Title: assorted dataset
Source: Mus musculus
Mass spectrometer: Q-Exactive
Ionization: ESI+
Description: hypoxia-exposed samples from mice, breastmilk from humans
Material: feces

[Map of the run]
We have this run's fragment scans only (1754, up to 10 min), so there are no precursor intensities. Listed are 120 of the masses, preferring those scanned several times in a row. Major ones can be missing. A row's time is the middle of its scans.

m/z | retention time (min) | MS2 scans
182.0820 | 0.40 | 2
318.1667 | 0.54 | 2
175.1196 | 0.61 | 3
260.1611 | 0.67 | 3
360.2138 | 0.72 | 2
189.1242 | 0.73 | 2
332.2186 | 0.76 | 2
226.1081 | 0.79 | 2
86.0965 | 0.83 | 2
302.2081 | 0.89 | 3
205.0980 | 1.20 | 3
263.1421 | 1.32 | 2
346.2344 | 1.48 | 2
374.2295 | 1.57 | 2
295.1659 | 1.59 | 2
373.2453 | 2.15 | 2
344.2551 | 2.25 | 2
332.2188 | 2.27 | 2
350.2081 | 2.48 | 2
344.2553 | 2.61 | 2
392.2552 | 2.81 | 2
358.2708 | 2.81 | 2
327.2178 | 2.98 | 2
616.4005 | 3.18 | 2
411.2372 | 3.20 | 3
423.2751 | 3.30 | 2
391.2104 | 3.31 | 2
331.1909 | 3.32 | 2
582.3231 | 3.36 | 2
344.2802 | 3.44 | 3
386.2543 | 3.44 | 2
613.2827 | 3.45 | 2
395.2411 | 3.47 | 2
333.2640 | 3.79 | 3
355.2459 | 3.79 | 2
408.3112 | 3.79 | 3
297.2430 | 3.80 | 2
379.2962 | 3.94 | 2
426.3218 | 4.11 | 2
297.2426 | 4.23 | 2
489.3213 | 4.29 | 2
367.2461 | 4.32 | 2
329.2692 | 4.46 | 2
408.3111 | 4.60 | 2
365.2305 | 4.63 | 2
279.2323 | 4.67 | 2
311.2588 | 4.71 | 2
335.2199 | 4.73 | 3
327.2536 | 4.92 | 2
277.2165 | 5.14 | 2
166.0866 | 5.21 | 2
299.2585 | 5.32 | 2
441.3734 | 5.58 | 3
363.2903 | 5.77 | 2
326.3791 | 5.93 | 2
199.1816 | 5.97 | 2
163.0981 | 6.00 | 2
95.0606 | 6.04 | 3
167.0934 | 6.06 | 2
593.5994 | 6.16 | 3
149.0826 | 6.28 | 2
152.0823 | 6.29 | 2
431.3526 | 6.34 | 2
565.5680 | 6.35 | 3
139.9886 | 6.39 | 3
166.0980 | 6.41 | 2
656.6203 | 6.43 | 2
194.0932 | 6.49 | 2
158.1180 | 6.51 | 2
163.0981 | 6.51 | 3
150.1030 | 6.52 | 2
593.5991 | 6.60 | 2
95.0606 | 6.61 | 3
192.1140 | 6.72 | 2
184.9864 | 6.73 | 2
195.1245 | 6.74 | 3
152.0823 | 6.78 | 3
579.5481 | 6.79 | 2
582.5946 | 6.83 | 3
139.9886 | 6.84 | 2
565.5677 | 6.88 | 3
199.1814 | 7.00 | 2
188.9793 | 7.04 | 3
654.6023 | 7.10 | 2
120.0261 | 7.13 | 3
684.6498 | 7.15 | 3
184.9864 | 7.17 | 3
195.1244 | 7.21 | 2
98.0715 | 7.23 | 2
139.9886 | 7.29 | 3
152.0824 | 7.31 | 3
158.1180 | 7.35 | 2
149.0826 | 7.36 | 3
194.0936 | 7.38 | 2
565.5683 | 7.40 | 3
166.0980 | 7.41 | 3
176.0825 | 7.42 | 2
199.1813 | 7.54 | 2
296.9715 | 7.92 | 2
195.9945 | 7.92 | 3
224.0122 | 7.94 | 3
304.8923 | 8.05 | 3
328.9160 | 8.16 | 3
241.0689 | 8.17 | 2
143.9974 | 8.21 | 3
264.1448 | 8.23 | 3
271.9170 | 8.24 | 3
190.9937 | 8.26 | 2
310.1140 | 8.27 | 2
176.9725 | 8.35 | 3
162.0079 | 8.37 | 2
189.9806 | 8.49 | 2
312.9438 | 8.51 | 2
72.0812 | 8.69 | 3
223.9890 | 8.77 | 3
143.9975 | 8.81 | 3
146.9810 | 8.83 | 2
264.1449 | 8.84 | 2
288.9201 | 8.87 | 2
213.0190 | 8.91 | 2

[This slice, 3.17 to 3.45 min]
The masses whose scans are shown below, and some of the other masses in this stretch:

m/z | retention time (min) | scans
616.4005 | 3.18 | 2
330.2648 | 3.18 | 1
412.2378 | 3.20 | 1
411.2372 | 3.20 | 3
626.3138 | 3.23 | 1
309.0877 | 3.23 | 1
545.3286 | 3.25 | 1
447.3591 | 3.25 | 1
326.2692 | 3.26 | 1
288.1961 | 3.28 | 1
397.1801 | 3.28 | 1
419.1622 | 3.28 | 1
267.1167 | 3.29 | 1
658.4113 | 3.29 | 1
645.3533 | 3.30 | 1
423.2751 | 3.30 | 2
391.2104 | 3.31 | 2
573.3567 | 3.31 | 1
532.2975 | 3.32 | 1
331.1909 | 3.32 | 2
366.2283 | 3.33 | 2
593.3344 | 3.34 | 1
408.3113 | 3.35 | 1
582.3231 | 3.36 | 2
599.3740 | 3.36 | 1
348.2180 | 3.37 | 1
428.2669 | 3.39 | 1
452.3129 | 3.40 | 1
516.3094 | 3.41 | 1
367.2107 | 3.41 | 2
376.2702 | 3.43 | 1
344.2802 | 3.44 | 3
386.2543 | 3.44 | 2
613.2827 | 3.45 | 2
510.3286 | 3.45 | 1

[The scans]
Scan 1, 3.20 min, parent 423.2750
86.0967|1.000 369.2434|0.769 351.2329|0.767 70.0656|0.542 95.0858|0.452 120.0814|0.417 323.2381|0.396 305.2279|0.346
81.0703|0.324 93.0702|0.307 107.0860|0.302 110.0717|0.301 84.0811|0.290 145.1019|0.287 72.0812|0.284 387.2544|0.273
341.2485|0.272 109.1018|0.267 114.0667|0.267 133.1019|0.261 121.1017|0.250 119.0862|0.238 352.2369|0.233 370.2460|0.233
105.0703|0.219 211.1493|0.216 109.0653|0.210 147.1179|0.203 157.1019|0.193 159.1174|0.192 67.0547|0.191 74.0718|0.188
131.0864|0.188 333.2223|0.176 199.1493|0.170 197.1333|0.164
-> Mass differences fit 2 H2O to 387.2544, 3 H2O to 369.2434. By mass alone: 159.1174 C12H15+, 157.1019 C12H13+, 147.1179 C11H15+, 145.1019 C11H13+, 133.1019 C10H13+, 131.0864 C10H11+, 121.1017 C9H13+, 120.0814 C8H10N+, 119.0862 C9H11+, 114.0667 C4H8N3O+, 110.0717 C5H8N3+, 109.1018 C8H13+, 109.0653 C7H9O+, 107.0860 C8H11+, 105.0703 C8H9+, 95.0858 C7H11+, 93.0702 C7H9+, 86.0967 C5H12N+, 84.0811 C5H10N+, 81.0703 C6H9+, 74.0718 C2H8N3+, 72.0812 C4H10N+, 70.0656 C4H8N+, 67.0547 C5H7+. Candidate ion formulas, none certain: C25H35N4O2+ 0.36.

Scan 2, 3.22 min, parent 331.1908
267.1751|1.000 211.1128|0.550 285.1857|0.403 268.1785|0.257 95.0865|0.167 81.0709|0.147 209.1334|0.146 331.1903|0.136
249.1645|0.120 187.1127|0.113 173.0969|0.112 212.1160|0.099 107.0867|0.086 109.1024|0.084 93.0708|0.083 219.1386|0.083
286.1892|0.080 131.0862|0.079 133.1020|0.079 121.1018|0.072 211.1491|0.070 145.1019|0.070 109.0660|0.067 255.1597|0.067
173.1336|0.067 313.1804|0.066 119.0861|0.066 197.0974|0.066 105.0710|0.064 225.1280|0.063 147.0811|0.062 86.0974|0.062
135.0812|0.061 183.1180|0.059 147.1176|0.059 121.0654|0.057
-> The ion is C20H27O4+. Confidence 1.00.
Peak formulas, by exact mass:
81.0709 C6H9+
93.0708 C7H9+
95.0865 C7H11+
105.0710 C8H9+
107.0867 C8H11+
109.0660 C7H9O+
109.1024 C8H13+
119.0861 C9H11+
121.0654 C8H9O+
121.1018 C9H13+
131.0862 C10H11+
133.1020 C10H13+
135.0812 C9H11O+
145.1019 C11H13+
147.0811 C10H11O+
147.1176 C11H15+
173.0969 C12H13O+
173.1336 C13H17+
183.1180 C14H15+
187.1127 C13H15O+
197.0974 C14H13O+
209.1334 C16H17+
211.1128 C15H15O+
211.1491 C16H19+
219.1386 C14H19O2+
225.1280 C16H17O+
249.1645 C19H21+
255.1597 C14H23O4+ (loss of C6H4)
267.1751 C19H23O+ (loss of CH2O2 + H2O)
285.1857 C19H25O2+ (loss of CH2O2)
313.1804 C20H25O3+ (loss of H2O)
331.1903 precursor

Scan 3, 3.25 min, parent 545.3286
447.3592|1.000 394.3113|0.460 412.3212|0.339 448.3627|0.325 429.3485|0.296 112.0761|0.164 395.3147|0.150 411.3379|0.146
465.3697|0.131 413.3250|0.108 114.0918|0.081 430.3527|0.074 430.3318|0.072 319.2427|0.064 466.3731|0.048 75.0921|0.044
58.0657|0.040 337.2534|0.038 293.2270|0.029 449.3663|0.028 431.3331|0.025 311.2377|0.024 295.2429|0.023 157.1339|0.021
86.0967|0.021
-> C27H49N2O7S+; most likely C27H48N2O7S as [M+H]+. No structure assigned. Confidence 0.89. Likely class: Steroids and steroid derivatives.
Peak formulas, by exact mass:
58.0657 C3H8N+
75.0921 C3H11N2+
112.0761 C6H10NO+
114.0918 C6H12NO+
447.3592 C27H47N2O3+ (loss of H2O4S)
465.3697 C27H49N2O4+ (loss of SO3)
Possible structures for C27H48N2O7S [M+H]+ (probability):
CC(CCC(=O)NCCCN)C1CCC2C3C(O)CC4CC(OS(=O)(=O)O)CCC4(C)C3CC(O)C12C (in silico): 0.17
CC(CCC(=O)NCCCN)C1CCC2C3C(OS(=O)(=O)O)CC4CC(O)CCC4(C)C3CC(O)C12C (in silico): 0.04
something else: 0.79

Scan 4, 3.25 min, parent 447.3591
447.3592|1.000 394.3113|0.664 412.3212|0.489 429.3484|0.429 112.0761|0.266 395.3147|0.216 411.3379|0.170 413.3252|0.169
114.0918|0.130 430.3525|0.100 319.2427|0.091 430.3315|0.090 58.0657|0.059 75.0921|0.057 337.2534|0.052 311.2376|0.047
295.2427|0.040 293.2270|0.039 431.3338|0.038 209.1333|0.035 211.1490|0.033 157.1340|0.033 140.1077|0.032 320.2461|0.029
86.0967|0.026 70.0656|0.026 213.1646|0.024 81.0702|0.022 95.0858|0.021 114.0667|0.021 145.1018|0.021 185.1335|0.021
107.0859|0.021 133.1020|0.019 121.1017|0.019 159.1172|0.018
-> The ion is C27H47N2O3+. Confidence 1.00. Likely class: Steroids and steroid derivatives.
Peak formulas, by exact mass:
58.0657 C3H8N+
75.0921 C3H11N2+
112.0761 C6H10NO+
114.0918 C6H12NO+
140.1077 C8H14NO+
157.1340 C8H17N2O+
209.1333 C16H17+
211.1490 C16H19+
319.2427 C24H31+
337.2534 C24H33O+
394.3113 C27H40NO+ (loss of 2 H2O + NH3)
411.3379 C27H43N2O+ (loss of 2 H2O)
412.3212 C27H42NO2+ (loss of H2O + NH3)
429.3484 C27H45N2O2+ (loss of H2O)
430.3315 C27H44NO3+ (loss of NH3)
447.3592 precursor

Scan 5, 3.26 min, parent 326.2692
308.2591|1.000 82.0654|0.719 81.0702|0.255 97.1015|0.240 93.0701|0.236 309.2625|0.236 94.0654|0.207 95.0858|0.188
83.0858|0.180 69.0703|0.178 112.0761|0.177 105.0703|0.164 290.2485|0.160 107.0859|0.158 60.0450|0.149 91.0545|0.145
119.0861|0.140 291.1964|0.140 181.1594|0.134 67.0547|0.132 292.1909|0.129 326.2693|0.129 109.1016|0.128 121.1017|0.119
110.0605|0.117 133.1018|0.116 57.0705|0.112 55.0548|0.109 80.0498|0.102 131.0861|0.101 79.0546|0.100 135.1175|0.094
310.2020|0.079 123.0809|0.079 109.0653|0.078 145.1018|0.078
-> Tentatively the lipid SPB 19:3;O3 (C19H35NO3, [M+H]+). Confidence 0.74.
Peak formulas, by exact mass:
55.0548 C4H7+
57.0705 C4H9+
60.0450 C2H6NO+
67.0547 C5H7+
69.0703 C5H9+
79.0546 C6H7+
80.0498 C5H6N+
81.0702 C6H9+
82.0654 C5H8N+
83.0858 C6H11+
91.0545 C7H7+
93.0701 C7H9+
94.0654 C6H8N+
95.0858 C7H11+
97.1015 C7H13+
105.0703 C8H9+
107.0859 C8H11+
109.0653 C7H9O+
109.1016 C8H13+
110.0605 C6H8NO+
112.0761 C6H10NO+
119.0861 C9H11+
121.1017 C9H13+
123.0809 C8H11O+
131.0861 C10H11+
133.1018 C10H13+
135.1175 C10H15+
145.1018 C11H13+
181.1594 C12H21O+
290.2485 C19H32NO+ (loss of 2 H2O)
308.2591 C19H34NO2+ (loss of H2O)
326.2693 precursor

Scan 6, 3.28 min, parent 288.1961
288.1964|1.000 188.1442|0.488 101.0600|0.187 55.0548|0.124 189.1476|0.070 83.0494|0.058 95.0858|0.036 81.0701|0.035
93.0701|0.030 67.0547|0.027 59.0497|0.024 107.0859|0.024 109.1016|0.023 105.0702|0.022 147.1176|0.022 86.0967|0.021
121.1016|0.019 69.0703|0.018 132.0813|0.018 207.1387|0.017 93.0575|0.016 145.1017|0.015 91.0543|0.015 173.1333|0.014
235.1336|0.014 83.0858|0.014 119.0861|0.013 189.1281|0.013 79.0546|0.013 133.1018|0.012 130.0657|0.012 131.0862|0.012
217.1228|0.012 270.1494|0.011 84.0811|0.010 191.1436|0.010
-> Ion formula probably C18H26NO2+. Confidence 0.78.
Peak formulas, by exact mass:
55.0548 C4H7+
59.0497 C3H7O+
67.0547 C5H7+
81.0701 C6H9+
83.0494 C5H7O+
86.0967 C5H12N+
93.0701 C7H9+
95.0858 C7H11+
101.0600 C5H9O2+
105.0702 C8H9+
107.0859 C8H11+
109.1016 C8H13+
147.1176 C11H15+
188.1442 C13H18N+
288.1964 precursor

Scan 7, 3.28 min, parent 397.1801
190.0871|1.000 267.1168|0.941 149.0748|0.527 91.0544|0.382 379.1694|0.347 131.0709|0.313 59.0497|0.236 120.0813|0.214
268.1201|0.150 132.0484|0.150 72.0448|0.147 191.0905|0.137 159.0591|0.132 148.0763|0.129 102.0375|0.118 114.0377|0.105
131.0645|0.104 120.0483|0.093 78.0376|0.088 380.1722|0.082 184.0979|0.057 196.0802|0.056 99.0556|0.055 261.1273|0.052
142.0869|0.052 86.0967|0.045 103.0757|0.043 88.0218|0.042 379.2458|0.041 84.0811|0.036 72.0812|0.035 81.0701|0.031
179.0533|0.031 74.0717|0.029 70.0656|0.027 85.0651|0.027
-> C19H29N2O5S+; most likely C19H28N2O5S as [M+H]+. No structure assigned. Confidence 0.99.
Peak formulas, by exact mass:
59.0497 C3H7O+
72.0448 C3H6NO+
78.0376 C2H8NS+
86.0967 C5H12N+
88.0218 C3H6NS+
91.0544 C7H7+
99.0556 C4H7N2O+
102.0375 C4H8NS+
103.0757 C5H11O2+
114.0377 C5H8NS+
120.0483 C4H10NOS+
120.0813 C8H10N+
131.0645 C5H11N2S+
131.0709 C6H11O3+
132.0484 C5H10NOS+
142.0869 C7H12NO2+
148.0763 C9H10NO+
149.0748 C5H13N2OS+
159.0591 C6H11N2OS+
184.0979 C9H14NO3+
190.0871 C11H12NO2+
196.0802 C10H14NOS+
261.1273 C11H21N2O3S+
267.1168 C13H19N2O2S+
379.1694 C19H27N2O4S+ (loss of H2O)
Possible structures for C19H28N2O5S [M+H]+ (probability):
CC(C)(CO)C(O)C(=O)NCCC(=O)NCCSC(=O)Cc1ccccc1 (in silico): 0.21
something else: 0.79

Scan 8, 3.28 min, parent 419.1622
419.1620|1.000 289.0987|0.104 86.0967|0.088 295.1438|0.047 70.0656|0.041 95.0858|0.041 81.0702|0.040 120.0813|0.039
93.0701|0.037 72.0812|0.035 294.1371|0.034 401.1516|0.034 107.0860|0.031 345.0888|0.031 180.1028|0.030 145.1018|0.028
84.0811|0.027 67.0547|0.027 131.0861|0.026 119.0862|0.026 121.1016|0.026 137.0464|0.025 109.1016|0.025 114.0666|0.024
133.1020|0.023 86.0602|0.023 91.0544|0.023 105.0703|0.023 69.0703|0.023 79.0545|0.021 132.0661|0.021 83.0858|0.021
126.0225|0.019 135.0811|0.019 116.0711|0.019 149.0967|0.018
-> Elutes with scan 7, and together they fit one molecule, C19H28N2O5S, as [M+H]+ there and [M+Na]+ here. The ion is then C19H28N2NaO5S+.
Peak formulas, by exact mass:
67.0547 C5H7+
69.0703 C5H9+
70.0656 C4H8N+
72.0812 C4H10N+
79.0545 C6H7+
81.0702 C6H9+
83.0858 C6H11+
84.0811 C5H10N+
86.0602 C4H8NO+
86.0967 C5H12N+
91.0544 C7H7+
93.0701 C7H9+
95.0858 C7H11+
105.0703 C8H9+
107.0860 C8H11+
109.1016 C8H13+
116.0711 C5H10NO2+
119.0862 C9H11+
120.0813 C8H10N+
121.1016 C9H13+
126.0225 C2H8NO3S+
131.0861 C10H11+
132.0661 C5H10NO3+
133.1020 C10H13+
135.0811 C9H11O+
145.1018 C11H13+
149.0967 C10H13O+
180.1028 C10H14NO2+
289.0987 C13H18N2NaO2S+
295.1438 C16H20N2NaO2+
345.0888 C15H18N2NaO4S+ (loss of C4H10O)
401.1516 C19H26N2NaO4S+ (loss of H2O)
419.1620 precursor

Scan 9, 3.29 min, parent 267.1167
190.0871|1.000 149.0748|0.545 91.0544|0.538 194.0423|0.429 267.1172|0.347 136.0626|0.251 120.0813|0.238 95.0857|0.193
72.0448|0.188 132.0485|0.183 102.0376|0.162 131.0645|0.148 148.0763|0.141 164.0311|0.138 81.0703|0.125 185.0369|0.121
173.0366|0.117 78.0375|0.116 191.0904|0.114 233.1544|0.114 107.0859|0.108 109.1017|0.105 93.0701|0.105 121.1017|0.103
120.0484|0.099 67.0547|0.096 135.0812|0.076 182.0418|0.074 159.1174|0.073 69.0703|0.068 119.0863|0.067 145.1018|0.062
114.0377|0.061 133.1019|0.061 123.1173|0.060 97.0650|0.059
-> [M+H]+ of C13H18N2O2S, probably 3-[(2-phenylacetyl)amino]-N-(2-sulfanylethyl)propanamide, O=C(CCNC(=O)Cc1ccccc1)NCCS. Confidence 0.75.
Peak formulas, by exact mass:
67.0547 C5H7+
69.0703 C5H9+
72.0448 C3H6NO+
78.0375 C2H8NS+
81.0703 C6H9+
91.0544 C7H7+ benzyl/tropylium
93.0701 C7H9+ from *Cc1ccccc1
95.0857 C7H11+
97.0650 C6H9O+
102.0376 C4H8NS+
107.0859 C8H11+
109.1017 C8H13+
114.0377 C5H8NS+
119.0863 C9H11+
120.0484 C4H10NOS+ from *CC(=O)NCCS
120.0813 C8H10N+
121.1017 C9H13+
123.1173 C9H15+
131.0645 C5H11N2S+
132.0485 C5H10NOS+ from *CCC(=O)NCCS
133.1019 C10H13+
135.0812 C9H11O+
145.1018 C11H13+
148.0763 C9H10NO+ from *CNC(=O)Cc1ccccc1
149.0748 C5H13N2OS+ from *NCCC(=O)NCCS
159.1174 C12H15+
190.0871 C11H12NO2+ from *C(=O)CCNC(=O)Cc1ccccc1
267.1172 precursor
Possible structures for C13H18N2O2S [M+H]+ (probability):
3-[(2-phenylacetyl)amino]-N-(2-sulfanylethyl)propanamide, O=C(CCNC(=O)Cc1ccccc1)NCCS: 0.75
something else: 0.25

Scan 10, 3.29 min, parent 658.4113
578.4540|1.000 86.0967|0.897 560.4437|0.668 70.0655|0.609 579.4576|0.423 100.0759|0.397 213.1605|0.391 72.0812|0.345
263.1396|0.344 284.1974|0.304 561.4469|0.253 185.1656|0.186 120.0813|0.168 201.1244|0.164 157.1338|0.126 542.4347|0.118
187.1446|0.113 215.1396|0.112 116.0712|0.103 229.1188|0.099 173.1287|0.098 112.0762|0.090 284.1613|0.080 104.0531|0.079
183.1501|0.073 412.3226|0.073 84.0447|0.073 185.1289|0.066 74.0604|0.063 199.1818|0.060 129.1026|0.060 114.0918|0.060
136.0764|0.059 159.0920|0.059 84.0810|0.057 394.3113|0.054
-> Mass differences fit SO3 to 578.4540. By mass alone: 159.0920 C10H11N2+, 157.1338 C8H17N2O+, 136.0764 C8H10NO+, 129.1026 C6H13N2O+, 120.0813 C8H10N+, 116.0712 C5H10NO2+, 114.0918 C6H12NO+, 112.0762 C6H10NO+, 100.0759 C5H10NO+, 86.0967 C5H12N+, 84.0810 C5H10N+, 84.0447 C4H6NO+, 74.0604 C3H8NO+, 72.0812 C4H10N+, 70.0655 C4H8N+. Candidate ion formulas, none certain: C33H60N3O8S+ 0.09.

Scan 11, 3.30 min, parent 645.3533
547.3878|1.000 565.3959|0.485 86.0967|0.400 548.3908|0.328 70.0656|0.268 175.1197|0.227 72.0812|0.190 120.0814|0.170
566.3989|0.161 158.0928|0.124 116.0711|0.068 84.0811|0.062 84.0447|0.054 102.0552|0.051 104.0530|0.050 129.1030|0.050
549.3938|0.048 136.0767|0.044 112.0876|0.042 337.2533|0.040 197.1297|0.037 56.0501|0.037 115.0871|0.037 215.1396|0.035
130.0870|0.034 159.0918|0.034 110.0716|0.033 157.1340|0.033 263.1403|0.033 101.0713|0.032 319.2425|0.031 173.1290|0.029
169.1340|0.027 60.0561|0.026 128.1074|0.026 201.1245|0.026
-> Mass differences fit SO3 to 565.3959. By mass alone: 158.0928 C6H12N3O2+, 129.1030 C6H13N2O+, 120.0814 C8H10N+, 116.0711 C5H10NO2+, 102.0552 C4H8NO2+, 86.0967 C5H12N+, 84.0811 C5H10N+, 84.0447 C4H6NO+, 72.0812 C4H10N+, 70.0656 C4H8N+.

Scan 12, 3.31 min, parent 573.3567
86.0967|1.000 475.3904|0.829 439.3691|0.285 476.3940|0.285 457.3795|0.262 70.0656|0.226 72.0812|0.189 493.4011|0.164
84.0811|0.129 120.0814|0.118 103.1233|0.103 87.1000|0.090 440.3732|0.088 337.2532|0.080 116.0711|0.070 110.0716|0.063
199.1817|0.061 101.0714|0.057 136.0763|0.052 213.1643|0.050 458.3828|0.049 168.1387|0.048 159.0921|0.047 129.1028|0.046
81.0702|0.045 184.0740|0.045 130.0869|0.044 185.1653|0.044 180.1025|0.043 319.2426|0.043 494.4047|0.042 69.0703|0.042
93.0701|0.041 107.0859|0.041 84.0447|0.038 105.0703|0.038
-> C29H53N2O7S+; most likely C29H52N2O7S as [M+H]+. No structure assigned. Confidence 0.87. Likely class: Steroids and steroid derivatives.
Peak formulas, by exact mass:
69.0703 C5H9+
70.0656 C4H8N+
72.0812 C4H10N+
81.0702 C6H9+
84.0811 C5H10N+
86.0967 C5H12N+
93.0701 C7H9+
101.0714 C4H9N2O+
103.1233 C5H15N2+
107.0859 C8H11+
116.0711 C5H10NO2+
120.0814 C8H10N+
129.1028 C6H13N2O+
130.0869 C6H12NO2+
136.0763 C8H10NO+
159.0921 C10H11N2+
168.1387 C10H18NO+
180.1025 C10H14NO2+
185.1653 C10H21N2O+
199.1817 C11H23N2O+
213.1643 C16H21+
319.2426 C16H35N2O2S+
337.2532 C16H37N2O3S+
475.3904 C29H51N2O3+ (loss of H2O4S)
493.4011 C29H53N2O4+ (loss of SO3)
Possible structures for C29H52N2O7S [M+H]+ (probability):
CC(CCC(=O)NCCCCCN)C1CCC2C3C(O)CC4CC(OS(=O)(=O)O)CCC4(C)C3CC(O)C12C (in silico): 0.09
CC(CCC(=O)NCCCCCN)C1CCC2C3C(OS(=O)(=O)O)CC4CC(O)CCC4(C)C3CC(O)C12C (in silico): 0.03
CC(CCC(=O)NCCCCCN)C1CCC2C3C(O)CC4CC(O)CCC4(C)C3CC(OS(=O)(=O)O)C12C (in silico): 0.03
something else: 0.85

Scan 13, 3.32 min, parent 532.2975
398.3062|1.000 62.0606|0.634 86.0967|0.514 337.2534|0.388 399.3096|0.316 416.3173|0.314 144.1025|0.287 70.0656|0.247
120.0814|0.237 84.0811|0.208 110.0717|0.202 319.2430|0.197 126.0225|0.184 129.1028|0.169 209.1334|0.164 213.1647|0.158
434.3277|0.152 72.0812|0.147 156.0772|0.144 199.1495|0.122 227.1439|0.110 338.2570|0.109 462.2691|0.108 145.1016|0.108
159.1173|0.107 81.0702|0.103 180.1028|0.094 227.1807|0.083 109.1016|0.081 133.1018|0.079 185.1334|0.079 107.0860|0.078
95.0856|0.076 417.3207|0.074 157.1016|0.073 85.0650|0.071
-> The ion is C26H46NO8S+. Confidence 1.00. Likely class: Steroids and steroid derivatives.
Peak formulas, by exact mass:
62.0606 C2H8NO+
70.0656 C4H8N+
72.0812 C4H10N+
81.0702 C6H9+
84.0811 C5H10N+
85.0650 C5H9O+
86.0967 C5H12N+
95.0856 C7H11+
107.0860 C8H11+
109.1016 C8H13+
120.0814 C8H10N+
126.0225 C2H8NO3S+
133.1018 C10H13+
144.1025 C7H14NO2+
145.1016 C11H13+
157.1016 C12H13+
159.1173 C12H15+
180.1028 C10H14NO2+
185.1334 C14H17+
199.1495 C15H19+
209.1334 C16H17+
213.1647 C16H21+
227.1439 C16H19O+
227.1807 C17H23+
319.2430 C24H31+
337.2534 C24H33O+
434.3277 C26H44NO4+ (loss of H2O4S)

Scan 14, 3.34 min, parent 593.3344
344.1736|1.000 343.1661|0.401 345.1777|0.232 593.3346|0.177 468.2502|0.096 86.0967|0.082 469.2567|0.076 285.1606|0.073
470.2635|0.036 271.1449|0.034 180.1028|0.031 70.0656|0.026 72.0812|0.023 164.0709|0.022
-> C33H45N4O6+; most likely C33H44N4O6 as [M+H]+. No structure assigned. Confidence 0.74. Likely class: Tetrapyrroles and derivatives.
Peak formulas, by exact mass:
86.0967 C5H12N+
285.1606 C17H21N2O2+
343.1661 C19H23N2O4+
344.1736 C19H24N2O4+•
468.2502 C26H34N3O5+
593.3346 precursor
Possible structures for C33H44N4O6 [M+H]+ (probability):
CCC1=C(C)C(Cc2[nH]c(C=C3N=C(CC4NC(=O)C(C)C4CC)C(C)=C3CCC(=O)O)c(CCC(=O)O)c2C)NC1=O (in silico): 0.16
something else: 0.84

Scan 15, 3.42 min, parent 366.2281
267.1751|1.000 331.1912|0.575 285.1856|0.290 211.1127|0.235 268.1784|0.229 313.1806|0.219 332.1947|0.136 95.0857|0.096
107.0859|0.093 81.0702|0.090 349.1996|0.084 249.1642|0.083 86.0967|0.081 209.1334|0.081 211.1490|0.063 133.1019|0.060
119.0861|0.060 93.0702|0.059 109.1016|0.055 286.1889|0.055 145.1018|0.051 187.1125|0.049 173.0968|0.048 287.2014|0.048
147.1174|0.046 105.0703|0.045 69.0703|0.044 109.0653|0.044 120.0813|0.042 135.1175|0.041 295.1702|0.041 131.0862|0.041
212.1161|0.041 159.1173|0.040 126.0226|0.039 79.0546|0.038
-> C20H32NO5+; most likely C20H28O5 as [M+NH4]+. No structure assigned. Confidence 0.91. Likely class: Prenol lipids.
Peak formulas, by exact mass:
69.0703 C5H9+
81.0702 C6H9+
93.0702 C7H9+
95.0857 C7H11+
105.0703 C8H9+
107.0859 C8H11+
109.0653 C7H9O+
109.1016 C8H13+
119.0861 C9H11+
131.0862 C10H11+
133.1019 C10H13+
135.1175 C10H15+
145.1018 C11H13+
147.1174 C11H15+
159.1173 C12H15+
173.0968 C12H13O+
187.1125 C13H15O+
249.1642 C19H21+
267.1751 C19H23O+
285.1856 C19H25O2+
287.2014 C19H27O2+ (loss of CH5NO3)
295.1702 C20H23O2+
313.1806 C20H25O3+ (loss of 2 H2O + NH3)
331.1912 C20H27O4+ (loss of H2O + NH3)

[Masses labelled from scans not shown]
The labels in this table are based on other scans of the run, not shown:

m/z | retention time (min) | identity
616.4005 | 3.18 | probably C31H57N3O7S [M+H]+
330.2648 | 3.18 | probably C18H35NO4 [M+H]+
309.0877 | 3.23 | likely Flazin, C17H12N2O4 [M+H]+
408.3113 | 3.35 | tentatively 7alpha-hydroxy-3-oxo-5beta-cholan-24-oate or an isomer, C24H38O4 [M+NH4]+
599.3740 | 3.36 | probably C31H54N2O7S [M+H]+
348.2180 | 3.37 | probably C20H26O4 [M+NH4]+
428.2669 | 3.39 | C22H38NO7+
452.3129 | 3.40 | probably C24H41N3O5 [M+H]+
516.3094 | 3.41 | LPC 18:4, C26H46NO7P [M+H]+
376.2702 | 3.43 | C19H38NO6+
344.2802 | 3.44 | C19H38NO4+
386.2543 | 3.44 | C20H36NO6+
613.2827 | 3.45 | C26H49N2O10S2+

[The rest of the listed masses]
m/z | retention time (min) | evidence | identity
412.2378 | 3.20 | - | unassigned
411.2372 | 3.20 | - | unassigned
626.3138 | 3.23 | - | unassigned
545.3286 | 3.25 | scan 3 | probably C27H48N2O7S [M+H]+
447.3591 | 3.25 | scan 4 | C27H47N2O3+
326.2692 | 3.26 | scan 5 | tentatively SPB 19:3;O3, C19H35NO3 [M+H]+
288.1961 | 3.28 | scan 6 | tentatively C18H26NO2+
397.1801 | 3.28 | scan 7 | probably C19H28N2O5S [M+H]+
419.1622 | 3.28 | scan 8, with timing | probably [M+Na]+ of the molecule that gives 397.1801 (C19H28N2O5S)
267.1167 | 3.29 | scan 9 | likely 3-[(2-phenylacetyl)amino]-N-(2-sulfanylethyl)propanamide, C13H18N2O2S [M+H]+
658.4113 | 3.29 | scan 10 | unassigned
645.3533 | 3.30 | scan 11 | unassigned
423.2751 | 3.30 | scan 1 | unassigned
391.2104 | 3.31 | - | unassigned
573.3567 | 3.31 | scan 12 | probably C29H52N2O7S [M+H]+
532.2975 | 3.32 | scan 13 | C26H46NO8S+
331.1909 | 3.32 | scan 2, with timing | probably [M+H-H2O]+ of the molecule that gives 366.2283 (C20H28O5)
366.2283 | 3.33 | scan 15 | probably C20H28O5 [M+NH4]+
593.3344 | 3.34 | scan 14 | probably C33H44N4O6 [M+H]+
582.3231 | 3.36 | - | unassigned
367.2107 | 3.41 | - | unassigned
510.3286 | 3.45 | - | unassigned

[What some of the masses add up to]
- At 3.28 min, 2 masses probably come from one molecule, C19H28N2O5S: 397.1801 [M+H]+ and 419.1622 [M+Na]+.
- At 3.33 min, 2 masses probably come from one molecule, C20H28O5: 366.2283 [M+NH4]+ and 331.1909 [M+H-H2O]+.